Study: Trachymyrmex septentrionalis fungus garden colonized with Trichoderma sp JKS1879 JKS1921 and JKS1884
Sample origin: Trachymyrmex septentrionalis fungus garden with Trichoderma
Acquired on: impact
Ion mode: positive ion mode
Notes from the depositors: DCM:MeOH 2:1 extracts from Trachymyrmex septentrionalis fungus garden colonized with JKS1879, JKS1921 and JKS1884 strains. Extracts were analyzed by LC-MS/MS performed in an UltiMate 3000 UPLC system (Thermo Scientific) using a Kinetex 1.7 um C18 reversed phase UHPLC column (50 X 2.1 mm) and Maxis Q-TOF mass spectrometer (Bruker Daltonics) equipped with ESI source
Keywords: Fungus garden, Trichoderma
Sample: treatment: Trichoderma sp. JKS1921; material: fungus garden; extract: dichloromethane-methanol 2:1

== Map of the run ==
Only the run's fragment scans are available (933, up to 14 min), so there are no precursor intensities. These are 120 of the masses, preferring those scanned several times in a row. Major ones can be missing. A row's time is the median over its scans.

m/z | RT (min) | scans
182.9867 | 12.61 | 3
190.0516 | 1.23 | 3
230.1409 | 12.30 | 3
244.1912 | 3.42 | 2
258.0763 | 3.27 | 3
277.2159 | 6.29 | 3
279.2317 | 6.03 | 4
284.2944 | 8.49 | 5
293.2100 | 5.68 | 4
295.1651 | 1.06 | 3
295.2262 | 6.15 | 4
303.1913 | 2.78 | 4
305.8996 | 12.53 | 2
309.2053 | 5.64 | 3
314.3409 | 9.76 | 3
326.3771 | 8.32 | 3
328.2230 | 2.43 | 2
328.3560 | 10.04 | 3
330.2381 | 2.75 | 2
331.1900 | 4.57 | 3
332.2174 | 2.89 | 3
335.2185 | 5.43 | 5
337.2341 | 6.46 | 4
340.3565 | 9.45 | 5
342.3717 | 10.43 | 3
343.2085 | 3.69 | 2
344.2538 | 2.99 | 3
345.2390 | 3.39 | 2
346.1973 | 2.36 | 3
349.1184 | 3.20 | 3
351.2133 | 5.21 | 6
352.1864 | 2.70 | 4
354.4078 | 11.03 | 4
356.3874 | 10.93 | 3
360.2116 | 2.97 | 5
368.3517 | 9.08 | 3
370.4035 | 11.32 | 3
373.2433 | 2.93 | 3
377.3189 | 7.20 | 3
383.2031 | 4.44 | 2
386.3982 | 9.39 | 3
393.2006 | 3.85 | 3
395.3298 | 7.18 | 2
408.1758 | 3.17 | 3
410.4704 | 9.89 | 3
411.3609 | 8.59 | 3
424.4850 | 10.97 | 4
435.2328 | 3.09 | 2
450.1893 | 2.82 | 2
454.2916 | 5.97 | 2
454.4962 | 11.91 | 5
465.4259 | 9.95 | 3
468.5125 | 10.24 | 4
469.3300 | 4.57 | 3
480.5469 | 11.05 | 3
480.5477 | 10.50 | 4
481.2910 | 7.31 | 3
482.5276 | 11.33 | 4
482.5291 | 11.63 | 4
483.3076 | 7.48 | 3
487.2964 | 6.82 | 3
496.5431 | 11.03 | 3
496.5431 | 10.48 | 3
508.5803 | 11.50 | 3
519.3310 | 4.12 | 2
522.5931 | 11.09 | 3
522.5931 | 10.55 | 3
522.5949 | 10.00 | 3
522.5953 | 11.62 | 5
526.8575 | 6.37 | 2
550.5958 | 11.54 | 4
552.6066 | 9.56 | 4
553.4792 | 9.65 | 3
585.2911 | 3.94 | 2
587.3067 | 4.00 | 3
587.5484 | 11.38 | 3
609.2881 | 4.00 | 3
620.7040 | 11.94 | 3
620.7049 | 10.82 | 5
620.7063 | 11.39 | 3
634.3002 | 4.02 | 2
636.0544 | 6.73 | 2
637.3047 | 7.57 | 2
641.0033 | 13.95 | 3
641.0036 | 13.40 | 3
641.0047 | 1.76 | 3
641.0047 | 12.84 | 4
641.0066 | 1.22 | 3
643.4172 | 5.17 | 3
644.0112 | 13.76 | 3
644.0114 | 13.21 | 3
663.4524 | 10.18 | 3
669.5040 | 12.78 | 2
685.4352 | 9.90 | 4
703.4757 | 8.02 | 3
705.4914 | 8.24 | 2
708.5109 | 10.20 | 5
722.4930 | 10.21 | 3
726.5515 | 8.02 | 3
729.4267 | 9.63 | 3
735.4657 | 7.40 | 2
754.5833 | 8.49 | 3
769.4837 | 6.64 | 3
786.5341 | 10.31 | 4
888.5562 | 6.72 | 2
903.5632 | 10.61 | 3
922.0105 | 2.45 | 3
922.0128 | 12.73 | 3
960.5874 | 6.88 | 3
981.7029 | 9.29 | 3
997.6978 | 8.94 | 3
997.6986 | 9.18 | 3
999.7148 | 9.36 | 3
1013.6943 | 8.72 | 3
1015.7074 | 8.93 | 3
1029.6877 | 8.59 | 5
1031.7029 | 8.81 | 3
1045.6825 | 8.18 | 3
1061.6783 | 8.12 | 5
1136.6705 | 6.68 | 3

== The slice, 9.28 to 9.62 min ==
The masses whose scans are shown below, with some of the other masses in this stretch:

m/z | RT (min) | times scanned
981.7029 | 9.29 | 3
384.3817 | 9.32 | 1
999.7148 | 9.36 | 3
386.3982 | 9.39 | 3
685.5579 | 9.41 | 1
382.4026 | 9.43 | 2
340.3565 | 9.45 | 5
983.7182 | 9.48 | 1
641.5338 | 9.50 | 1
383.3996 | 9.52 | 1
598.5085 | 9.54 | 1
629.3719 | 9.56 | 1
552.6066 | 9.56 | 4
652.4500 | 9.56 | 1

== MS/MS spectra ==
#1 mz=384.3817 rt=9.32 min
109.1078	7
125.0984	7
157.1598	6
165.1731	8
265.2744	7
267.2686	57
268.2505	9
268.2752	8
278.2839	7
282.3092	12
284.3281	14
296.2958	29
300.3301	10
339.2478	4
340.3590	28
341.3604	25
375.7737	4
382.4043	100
Ion formula probably C24H50NO2+. A better scan would help confirm this. Some main peaks are unassigned, so the spectrum may be mixed.

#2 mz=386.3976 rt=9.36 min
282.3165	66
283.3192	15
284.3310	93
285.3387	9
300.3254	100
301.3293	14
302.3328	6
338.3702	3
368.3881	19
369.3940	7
Mass differences fit H2O to 368.3881. Fragments: 300.3254 C19H42NO+, 284.3310 C19H42N+, 282.3165 C19H40N+. Likely formula C24H51NO2 ([M+H]+, ion C24H52NO2+). Estimated probability 0.72.

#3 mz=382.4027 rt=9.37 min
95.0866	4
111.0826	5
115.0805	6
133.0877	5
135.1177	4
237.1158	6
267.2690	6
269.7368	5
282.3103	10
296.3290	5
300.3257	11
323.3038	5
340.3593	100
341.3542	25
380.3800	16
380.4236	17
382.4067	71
Mass differences fit C3H6 to 340.3593. The ion is C25H52NO+. A better scan would help confirm this. Estimated probability 0.97.

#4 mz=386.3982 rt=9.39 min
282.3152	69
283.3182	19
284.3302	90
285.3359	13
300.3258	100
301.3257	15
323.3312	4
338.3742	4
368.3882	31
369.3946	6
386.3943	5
Mass differences fit H2O to 368.3882. Likely formula C24H51NO2 ([M+H]+, ion C24H52NO2+). Estimated probability 0.72.

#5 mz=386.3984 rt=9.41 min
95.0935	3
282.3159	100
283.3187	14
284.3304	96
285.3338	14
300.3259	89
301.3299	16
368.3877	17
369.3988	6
Ion formula probably C24H52NO2+. This ion alone may not settle the call. Estimated probability 0.62.

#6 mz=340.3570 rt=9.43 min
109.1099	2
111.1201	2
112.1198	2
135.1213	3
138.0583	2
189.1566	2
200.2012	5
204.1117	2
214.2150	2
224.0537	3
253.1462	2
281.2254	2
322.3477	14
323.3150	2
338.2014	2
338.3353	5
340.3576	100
Mass differences fit H2O to 322.3477. The ion is C22H46NO+.

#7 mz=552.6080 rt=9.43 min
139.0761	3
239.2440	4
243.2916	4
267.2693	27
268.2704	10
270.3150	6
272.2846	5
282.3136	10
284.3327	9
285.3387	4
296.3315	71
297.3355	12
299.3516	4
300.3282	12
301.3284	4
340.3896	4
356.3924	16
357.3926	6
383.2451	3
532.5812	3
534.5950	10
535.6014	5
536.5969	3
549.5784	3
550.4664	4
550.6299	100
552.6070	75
Ion formula probably C37H78NO+.

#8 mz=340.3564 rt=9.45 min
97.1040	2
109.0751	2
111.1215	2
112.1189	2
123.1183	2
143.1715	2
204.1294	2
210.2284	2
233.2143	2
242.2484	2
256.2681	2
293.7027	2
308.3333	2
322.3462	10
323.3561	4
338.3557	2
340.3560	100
Mass differences fit CH4O to 308.3333. Ranked ion formulas (unconfirmed): C22H46NO+ 0.95. If right, neutral C22H45NO, [M+H]+. Under C22H46NO+: assigned ions: 322.3462 C22H44N+, 308.3333 C21H42N+, 242.2484 C15H32NO+, 123.1183 C9H15+.

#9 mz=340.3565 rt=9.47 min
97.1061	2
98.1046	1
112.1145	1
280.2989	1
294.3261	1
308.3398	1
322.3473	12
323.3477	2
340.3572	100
Mass differences fit H2O to 322.3473. Likely formula C22H45NO ([M+H]+, ion C22H46NO+). Estimated probability 0.89.
Ranked candidates for C22H45NO [M+H]+: 2-[[(Z)-icos-11-enyl]amino]ethanol, CCCCCCCCC=CCCCCCCCCCCNCCO (0.28) | 3-(nonadec-1-enylamino)propan-1-ol, CCCCCCCCCCCCCCCCCC=CNCCCO (0.06) | CCCCCCCCCCCCCCCCC1CCC(O)C(C)N1 (in silico) (0.03) | something else (0.63)

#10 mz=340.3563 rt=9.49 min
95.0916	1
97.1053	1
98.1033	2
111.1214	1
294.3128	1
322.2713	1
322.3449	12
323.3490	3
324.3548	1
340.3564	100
The ion is C22H46NO+. A better scan would help confirm this.

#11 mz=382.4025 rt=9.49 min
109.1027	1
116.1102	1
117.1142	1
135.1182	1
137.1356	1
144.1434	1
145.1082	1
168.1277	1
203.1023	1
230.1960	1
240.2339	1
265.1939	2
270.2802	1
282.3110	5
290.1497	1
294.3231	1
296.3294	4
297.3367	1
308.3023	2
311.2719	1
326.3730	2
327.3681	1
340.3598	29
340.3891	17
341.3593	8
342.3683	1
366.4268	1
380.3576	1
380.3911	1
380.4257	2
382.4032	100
Mass differences fit C3H6 to 340.3598. Ion formula probably C25H52NO+. A better scan would help confirm this.

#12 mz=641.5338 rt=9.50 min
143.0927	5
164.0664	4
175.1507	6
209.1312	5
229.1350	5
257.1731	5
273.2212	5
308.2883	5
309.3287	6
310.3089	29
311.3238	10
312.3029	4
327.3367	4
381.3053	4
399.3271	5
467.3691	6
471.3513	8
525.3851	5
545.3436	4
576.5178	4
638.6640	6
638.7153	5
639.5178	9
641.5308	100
Ion formula probably C36H74NaO7+. This ion alone may not settle the call.

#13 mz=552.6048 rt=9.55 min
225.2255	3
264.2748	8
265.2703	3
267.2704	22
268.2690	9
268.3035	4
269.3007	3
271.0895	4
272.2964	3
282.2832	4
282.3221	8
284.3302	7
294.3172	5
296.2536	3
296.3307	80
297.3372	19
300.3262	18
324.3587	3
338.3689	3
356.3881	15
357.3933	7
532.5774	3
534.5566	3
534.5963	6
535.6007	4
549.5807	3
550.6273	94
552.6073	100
Assigned ions: 356.3881 C23H50NO+, 300.3262 C19H42NO+, 296.3307 C20H42N+, 267.2704 C18H35O+. Ion formula probably C37H78NO+. Estimated probability 0.72.

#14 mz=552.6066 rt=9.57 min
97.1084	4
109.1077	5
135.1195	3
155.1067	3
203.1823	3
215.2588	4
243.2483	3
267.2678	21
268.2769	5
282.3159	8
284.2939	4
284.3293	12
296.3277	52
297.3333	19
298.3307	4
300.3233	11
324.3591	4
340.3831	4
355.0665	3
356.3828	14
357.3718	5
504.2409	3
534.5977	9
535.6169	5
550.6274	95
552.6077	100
Ion formula probably C37H78NO+.

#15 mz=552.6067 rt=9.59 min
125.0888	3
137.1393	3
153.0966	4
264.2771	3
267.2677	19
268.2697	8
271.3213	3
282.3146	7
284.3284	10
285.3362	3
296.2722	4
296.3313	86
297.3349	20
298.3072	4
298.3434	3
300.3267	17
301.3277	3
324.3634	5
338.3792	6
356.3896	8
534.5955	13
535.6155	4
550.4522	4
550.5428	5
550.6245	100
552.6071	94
Ion formula probably C37H78NO+.

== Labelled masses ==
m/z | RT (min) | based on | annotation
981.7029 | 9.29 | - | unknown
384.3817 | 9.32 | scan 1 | tentatively C24H50NO2+ (the spectrum may be mixed)
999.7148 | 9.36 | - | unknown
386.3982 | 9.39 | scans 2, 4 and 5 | probably C24H51NO2 [M+H]+
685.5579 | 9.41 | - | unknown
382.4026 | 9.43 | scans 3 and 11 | probably C25H52NO+
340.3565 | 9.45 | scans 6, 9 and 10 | probably C22H45NO [M+H]+
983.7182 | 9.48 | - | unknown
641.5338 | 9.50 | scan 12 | tentatively C36H74NaO7+
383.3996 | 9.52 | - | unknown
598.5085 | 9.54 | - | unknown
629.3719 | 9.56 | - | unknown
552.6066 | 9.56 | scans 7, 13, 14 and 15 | tentatively C37H78NO+
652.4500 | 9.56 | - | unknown